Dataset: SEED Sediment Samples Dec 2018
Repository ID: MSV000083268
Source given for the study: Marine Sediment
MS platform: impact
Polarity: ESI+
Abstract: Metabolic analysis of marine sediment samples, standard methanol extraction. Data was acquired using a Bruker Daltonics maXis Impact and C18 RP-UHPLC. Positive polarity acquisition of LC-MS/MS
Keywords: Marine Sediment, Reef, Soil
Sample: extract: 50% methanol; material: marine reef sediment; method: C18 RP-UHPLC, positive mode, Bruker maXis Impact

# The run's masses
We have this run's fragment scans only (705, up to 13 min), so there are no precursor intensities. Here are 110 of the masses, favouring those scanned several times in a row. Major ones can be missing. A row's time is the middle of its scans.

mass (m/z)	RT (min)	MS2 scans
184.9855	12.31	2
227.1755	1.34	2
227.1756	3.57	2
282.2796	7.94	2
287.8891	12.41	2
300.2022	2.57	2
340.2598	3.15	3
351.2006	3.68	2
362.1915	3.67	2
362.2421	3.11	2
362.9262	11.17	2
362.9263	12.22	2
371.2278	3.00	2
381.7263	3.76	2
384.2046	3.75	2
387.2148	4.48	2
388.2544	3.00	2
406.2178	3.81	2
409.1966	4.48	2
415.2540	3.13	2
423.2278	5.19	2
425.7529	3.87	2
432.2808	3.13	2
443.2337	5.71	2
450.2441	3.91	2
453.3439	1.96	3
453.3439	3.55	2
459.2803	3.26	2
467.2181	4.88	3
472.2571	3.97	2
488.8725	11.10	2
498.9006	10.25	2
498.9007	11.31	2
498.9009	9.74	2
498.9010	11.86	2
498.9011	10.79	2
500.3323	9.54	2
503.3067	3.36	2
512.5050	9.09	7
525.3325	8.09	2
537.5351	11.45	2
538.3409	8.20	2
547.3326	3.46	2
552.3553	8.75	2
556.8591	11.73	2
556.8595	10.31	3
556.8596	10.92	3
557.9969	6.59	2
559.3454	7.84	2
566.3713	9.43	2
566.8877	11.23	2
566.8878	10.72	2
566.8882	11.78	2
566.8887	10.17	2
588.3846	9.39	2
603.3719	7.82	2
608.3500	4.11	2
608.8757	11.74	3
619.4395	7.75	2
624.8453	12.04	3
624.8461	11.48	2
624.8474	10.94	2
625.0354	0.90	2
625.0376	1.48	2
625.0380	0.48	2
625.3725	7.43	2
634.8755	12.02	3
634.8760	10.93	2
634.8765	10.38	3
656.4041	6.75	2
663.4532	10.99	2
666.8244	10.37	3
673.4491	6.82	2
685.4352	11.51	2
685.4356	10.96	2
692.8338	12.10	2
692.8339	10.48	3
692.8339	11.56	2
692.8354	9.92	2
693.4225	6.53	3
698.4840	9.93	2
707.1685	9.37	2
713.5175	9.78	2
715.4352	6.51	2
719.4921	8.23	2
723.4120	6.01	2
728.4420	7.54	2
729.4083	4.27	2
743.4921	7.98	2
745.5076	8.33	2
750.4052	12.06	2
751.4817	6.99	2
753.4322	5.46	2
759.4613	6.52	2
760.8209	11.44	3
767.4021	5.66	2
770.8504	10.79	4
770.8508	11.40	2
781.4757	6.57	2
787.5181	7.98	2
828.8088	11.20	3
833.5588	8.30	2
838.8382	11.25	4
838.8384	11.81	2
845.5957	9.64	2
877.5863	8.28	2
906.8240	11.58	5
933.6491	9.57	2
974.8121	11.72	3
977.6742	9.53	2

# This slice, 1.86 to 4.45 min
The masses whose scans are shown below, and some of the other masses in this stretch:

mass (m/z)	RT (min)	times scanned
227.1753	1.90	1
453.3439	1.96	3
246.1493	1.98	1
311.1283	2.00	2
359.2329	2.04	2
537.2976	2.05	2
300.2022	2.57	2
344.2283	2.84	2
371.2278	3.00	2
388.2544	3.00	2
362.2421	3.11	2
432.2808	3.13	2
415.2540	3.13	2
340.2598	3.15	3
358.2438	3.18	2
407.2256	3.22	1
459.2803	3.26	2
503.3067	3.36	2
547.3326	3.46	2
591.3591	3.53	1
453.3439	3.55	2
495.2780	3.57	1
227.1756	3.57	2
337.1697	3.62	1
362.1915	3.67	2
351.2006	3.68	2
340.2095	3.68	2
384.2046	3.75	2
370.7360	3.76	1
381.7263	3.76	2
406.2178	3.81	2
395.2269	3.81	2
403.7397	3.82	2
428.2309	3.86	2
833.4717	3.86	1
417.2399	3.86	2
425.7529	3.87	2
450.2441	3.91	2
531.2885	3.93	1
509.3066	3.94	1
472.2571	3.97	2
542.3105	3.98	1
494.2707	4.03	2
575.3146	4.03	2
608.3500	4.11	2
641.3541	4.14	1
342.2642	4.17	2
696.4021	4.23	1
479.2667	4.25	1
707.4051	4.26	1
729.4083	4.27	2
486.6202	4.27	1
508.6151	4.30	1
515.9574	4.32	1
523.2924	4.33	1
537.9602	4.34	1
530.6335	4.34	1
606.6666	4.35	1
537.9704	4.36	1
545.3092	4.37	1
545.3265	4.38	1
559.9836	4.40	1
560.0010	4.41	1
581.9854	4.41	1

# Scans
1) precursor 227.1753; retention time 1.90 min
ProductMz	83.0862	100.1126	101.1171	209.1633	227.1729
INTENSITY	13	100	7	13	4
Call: Tentatively 1,8-diazacyclotetradecane-2,7-dione, O=C1CCCCC(=O)NCCCCCCN1 (C12H22N2O2, [M+H]+). Confidence 0.63.
Peak assignments: 227.1729: C12H23N2O2+ precursor | 100.1126: C6H14N+ | 83.0862: C6H11+
Ranked candidates for C12H22N2O2 [M+H]+: 63% 1,8-diazacyclotetradecane-2,7-dione, O=C1CCCCC(=O)NCCCCCCN1 | 37% other

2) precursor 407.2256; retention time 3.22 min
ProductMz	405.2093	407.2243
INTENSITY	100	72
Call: Composition C17H36NaO9+; not identified further. This ion alone may not settle the call.

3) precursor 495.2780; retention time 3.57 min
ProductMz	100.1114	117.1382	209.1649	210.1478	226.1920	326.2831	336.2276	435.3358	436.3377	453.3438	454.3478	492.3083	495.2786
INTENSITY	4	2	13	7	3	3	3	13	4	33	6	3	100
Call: Composition C21H44NaO11+; not identified further. This ion alone may not settle the call.

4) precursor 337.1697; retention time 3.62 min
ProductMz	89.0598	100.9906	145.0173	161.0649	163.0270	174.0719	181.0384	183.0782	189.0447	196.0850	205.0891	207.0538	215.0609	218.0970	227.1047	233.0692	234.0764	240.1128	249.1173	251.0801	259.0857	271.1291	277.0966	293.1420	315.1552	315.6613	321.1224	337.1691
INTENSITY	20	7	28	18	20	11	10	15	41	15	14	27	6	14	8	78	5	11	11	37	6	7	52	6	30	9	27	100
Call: Probably not a sample metabolite as such: calcium adduct ion, CaC17H29O4+. Confidence 0.61.

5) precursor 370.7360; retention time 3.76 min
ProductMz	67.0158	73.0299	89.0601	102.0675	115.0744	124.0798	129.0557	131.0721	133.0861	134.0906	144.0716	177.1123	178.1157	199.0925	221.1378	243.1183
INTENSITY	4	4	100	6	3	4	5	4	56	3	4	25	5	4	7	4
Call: Small ions: 133.0861 C6H13O3+, 89.0601 C4H9O2+.

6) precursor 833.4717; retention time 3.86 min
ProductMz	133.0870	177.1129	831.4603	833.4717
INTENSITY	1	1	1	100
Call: Ion formula probably C36H74NaO19+. A better scan would help confirm this.

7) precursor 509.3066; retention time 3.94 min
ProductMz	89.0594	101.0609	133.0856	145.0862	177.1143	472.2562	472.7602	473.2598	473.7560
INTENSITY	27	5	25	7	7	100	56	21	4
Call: Small ions: 145.0862 C7H13O3+, 133.0856 C6H13O3+, 89.0594 C4H9O2+.

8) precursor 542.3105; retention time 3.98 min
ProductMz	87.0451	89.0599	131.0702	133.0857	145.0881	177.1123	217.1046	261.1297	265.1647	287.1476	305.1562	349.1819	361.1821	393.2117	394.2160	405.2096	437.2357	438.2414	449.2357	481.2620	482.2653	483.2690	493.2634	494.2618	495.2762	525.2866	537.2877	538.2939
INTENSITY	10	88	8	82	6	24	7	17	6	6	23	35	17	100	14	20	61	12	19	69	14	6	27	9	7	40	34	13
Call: Small ions: 133.0857 C6H13O3+, 131.0702 C6H11O3+, 89.0599 C4H9O2+.

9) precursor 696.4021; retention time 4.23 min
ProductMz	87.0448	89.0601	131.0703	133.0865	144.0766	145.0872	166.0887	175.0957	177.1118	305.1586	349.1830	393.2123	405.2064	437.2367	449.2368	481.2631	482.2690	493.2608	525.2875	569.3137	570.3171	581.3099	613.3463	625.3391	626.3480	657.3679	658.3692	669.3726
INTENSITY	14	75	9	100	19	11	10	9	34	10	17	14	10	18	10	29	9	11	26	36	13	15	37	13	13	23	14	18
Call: Composition C29H62NO17+; not identified further. A better scan would help confirm this.

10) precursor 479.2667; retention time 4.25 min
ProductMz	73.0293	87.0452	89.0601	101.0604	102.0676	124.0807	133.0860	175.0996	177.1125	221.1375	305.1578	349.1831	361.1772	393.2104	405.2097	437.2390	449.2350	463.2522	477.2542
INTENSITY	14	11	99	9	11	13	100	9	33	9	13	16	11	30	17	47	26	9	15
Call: Small ions: 133.0860 C6H13O3+, 89.0601 C4H9O2+.

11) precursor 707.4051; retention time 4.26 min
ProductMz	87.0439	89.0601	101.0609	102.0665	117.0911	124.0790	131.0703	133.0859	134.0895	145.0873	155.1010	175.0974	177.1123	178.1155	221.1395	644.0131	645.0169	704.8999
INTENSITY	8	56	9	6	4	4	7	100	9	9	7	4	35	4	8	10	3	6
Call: Small ions: 133.0859 C6H13O3+, 131.0703 C6H11O3+, 89.0601 C4H9O2+, 87.0439 C4H7O2+.

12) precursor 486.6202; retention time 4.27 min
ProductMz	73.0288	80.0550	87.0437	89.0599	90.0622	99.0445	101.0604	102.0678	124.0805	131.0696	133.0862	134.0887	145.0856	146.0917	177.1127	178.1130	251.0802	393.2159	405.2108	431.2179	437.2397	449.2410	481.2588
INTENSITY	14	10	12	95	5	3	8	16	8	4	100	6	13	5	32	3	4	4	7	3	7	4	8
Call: Small ions: 145.0856 C7H13O3+, 133.0862 C6H13O3+, 89.0599 C4H9O2+, 87.0437 C4H7O2+, 73.0288 C3H5O2+.

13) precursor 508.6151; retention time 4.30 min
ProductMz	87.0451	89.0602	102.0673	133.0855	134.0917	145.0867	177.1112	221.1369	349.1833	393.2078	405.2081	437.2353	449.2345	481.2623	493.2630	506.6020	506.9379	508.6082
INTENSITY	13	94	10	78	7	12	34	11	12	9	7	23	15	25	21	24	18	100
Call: Small ions: 133.0855 C6H13O3+, 89.0602 C4H9O2+.

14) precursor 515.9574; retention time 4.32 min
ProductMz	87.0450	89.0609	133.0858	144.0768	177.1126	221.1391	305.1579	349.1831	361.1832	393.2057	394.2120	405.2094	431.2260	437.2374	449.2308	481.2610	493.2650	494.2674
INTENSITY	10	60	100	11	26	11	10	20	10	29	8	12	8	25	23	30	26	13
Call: Small ions: 144.0768 C5H10N3O2+, 133.0858 C6H13O3+.

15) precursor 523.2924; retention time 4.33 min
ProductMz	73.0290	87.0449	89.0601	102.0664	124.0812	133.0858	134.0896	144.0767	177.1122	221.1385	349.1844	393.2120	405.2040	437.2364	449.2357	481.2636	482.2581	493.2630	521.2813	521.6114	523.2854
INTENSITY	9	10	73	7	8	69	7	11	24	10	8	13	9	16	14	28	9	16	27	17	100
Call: Small ions: 144.0767 C5H10N3O2+, 133.0858 C6H13O3+, 102.0664 C3H8N3O+, 89.0601 C4H9O2+.

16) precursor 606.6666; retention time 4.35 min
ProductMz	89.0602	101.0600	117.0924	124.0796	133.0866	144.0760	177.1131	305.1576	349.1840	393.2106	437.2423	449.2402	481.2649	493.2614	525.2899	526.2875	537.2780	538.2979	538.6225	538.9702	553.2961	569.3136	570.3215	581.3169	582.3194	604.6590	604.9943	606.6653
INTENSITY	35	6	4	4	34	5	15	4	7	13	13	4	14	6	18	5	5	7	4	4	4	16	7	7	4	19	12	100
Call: Small ions: 144.0760 C5H10N3O2+, 101.0600 C5H9O2+, 89.0602 C4H9O2+.

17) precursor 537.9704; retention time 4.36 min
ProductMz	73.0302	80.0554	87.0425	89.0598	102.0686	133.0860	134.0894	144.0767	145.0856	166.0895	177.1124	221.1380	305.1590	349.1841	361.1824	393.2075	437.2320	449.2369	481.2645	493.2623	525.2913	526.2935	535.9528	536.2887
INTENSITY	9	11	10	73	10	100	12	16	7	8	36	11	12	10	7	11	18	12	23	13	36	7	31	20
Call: Small ions: 145.0856 C7H13O3+, 144.0767 C5H10N3O2+, 133.0860 C6H13O3+, 89.0598 C4H9O2+.

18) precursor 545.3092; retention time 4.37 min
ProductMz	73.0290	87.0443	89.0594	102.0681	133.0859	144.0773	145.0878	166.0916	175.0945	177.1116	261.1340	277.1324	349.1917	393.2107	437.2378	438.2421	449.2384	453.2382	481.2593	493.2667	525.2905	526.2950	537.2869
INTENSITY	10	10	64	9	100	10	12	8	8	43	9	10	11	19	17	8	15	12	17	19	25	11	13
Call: Small ions: 133.0859 C6H13O3+, 89.0594 C4H9O2+, 87.0443 C4H7O2+.

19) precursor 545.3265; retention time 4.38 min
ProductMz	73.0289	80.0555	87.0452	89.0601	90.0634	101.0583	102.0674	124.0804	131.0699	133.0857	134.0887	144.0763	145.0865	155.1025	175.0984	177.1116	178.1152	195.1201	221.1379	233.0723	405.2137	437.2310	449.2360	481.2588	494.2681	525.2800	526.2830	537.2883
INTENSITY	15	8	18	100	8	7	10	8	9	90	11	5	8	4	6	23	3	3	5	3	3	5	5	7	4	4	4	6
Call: Small ions: 133.0857 C6H13O3+, 131.0699 C6H11O3+, 89.0601 C4H9O2+, 73.0289 C3H5O2+.

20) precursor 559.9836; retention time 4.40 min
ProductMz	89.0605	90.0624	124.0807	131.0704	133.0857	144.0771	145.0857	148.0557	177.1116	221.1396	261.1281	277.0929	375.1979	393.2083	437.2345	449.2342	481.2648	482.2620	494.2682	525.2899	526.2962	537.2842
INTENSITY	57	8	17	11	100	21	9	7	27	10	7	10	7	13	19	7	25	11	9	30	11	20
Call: Small ions: 145.0857 C7H13O3+, 133.0857 C6H13O3+, 131.0704 C6H11O3+.

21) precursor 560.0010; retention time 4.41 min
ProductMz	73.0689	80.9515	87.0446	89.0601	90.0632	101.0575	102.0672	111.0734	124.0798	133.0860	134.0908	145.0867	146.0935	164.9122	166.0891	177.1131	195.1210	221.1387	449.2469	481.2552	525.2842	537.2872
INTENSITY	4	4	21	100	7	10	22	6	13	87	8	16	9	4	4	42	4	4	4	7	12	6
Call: Small ions: 133.0860 C6H13O3+, 89.0601 C4H9O2+.

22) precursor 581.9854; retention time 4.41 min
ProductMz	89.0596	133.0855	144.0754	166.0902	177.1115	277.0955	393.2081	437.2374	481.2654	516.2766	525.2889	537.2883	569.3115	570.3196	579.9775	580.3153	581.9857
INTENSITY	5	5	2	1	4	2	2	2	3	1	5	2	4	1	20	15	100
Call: Small ions: 133.0855 C6H13O3+, 89.0596 C4H9O2+.

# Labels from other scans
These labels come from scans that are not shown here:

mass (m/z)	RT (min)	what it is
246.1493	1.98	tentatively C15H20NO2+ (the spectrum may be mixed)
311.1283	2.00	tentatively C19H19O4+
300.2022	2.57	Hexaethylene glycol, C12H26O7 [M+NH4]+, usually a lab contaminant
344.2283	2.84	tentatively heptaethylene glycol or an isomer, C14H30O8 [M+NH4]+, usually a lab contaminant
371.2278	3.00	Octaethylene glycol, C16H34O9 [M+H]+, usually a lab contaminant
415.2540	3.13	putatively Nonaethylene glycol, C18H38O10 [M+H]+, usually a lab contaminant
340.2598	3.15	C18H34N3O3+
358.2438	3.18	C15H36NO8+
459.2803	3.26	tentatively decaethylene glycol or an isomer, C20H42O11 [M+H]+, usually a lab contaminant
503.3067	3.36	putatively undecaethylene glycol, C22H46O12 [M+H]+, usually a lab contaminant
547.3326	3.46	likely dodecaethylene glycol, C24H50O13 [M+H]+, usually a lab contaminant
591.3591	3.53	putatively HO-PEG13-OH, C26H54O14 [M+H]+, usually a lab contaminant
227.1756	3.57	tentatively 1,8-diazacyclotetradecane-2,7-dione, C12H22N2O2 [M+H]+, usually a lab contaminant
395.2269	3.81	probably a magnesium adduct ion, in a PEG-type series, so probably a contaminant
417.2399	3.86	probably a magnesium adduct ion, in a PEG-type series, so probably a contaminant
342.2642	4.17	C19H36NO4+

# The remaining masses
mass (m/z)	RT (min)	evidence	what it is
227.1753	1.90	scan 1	tentatively 1,8-diazacyclotetradecane-2,7-dione, C12H22N2O2 [M+H]+, usually a lab contaminant
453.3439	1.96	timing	probably [2M+H]+ of the molecule that gives 227.1753 (tentatively 1,8-diazacyclotetradecane-2,7-dione), usually a lab contaminant
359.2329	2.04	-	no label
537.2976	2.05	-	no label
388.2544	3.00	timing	probably [M+NH4]+ of the molecule that gives 371.2278 (Octaethylene glycol), usually a lab contaminant
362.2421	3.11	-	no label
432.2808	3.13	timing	probably [M+NH4]+ of the molecule that gives 415.2540 (putatively Nonaethylene glycol), usually a lab contaminant
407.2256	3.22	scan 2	probably C17H36NaO9+
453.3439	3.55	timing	probably [2M+H]+ of the molecule that gives 227.1756 (tentatively 1,8-diazacyclotetradecane-2,7-dione), usually a lab contaminant
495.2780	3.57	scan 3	probably C21H44NaO11+
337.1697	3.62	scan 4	probably a calcium adduct ion
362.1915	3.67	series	probably a PEG-type polymer or detergent, one of a series with steps of C2H4O
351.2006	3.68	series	probably a PEG-type polymer or detergent, one of a series with steps of C2H4O
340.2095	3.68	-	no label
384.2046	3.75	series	probably a PEG-type polymer or detergent, one of a series with steps of C2H4O
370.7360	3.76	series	probably a PEG-type polymer or detergent, one of a series with steps of C2H4O
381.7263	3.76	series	probably a PEG-type polymer or detergent, one of a series with steps of C2H4O
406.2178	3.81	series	probably a PEG-type polymer or detergent, one of a series with steps of C2H4O
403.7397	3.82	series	probably a PEG-type polymer or detergent, one of a series with steps of C2H4O
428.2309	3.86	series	probably a PEG-type polymer or detergent, one of a series with steps of C2H4O
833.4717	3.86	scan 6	tentatively C36H74NaO19+
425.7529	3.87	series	probably a PEG-type polymer or detergent, one of a series with steps of C2H4O
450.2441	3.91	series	probably a PEG-type polymer or detergent, one of a series with steps of C2H4O
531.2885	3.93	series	probably a PEG-type polymer or detergent, one of a series with steps of C2H4O
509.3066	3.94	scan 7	no label
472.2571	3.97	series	probably a PEG-type polymer or detergent, one of a series with steps of C2H4O
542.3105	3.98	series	probably a PEG-type polymer or detergent, one of a series with steps of C2H4O
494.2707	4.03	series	probably a PEG-type polymer or detergent, one of a series with steps of C2H4O
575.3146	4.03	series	probably a PEG-type polymer or detergent, one of a series with steps of C2H4O
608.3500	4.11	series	probably a PEG-type polymer or detergent, one of a series with steps of C2H4O
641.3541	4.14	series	probably a PEG-type polymer or detergent, one of a series with steps of C2H4O
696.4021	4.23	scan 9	probably C29H62NO17+, in a PEG-type series, so probably a contaminant
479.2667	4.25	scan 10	no label
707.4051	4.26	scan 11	no label
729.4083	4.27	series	probably a PEG-type polymer or detergent, one of a series with steps of C2H4O
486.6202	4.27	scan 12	no label
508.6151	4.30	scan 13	no label
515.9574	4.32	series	probably a PEG-type polymer or detergent, one of a series with steps of C2H4O
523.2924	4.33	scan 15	no label
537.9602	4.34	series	probably a PEG-type polymer or detergent, one of a series with steps of C2H4O
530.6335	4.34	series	probably a PEG-type polymer or detergent, one of a series with steps of C2H4O
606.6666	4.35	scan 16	no label
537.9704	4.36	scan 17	no label
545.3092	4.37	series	probably a PEG-type polymer or detergent, one of a series with steps of C2H4O
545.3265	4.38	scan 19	no label
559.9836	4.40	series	probably a PEG-type polymer or detergent, one of a series with steps of C2H4O
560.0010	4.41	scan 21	no label
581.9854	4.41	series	probably a PEG-type polymer or detergent, one of a series with steps of C2H4O

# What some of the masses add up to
- At 1.90 min, 2 masses probably come from one molecule, tentatively 1,8-diazacyclotetradecane-2,7-dione (C12H22N2O2), usually a lab contaminant: 227.1753 [M+H]+ and 453.3439 [2M+H]+.
- At 3.00 min, 2 masses probably come from one molecule, Octaethylene glycol (C16H34O9), usually a lab contaminant: 371.2278 [M+H]+ and 388.2544 [M+NH4]+.
- At 3.13 min, 2 masses probably come from one molecule, putatively Nonaethylene glycol (C18H38O10), usually a lab contaminant: 415.2540 [M+H]+ and 432.2808 [M+NH4]+.
- At 3.57 min, 2 masses probably come from one molecule, tentatively 1,8-diazacyclotetradecane-2,7-dione (C12H22N2O2), usually a lab contaminant: 227.1756 [M+H]+ and 453.3439 [2M+H]+.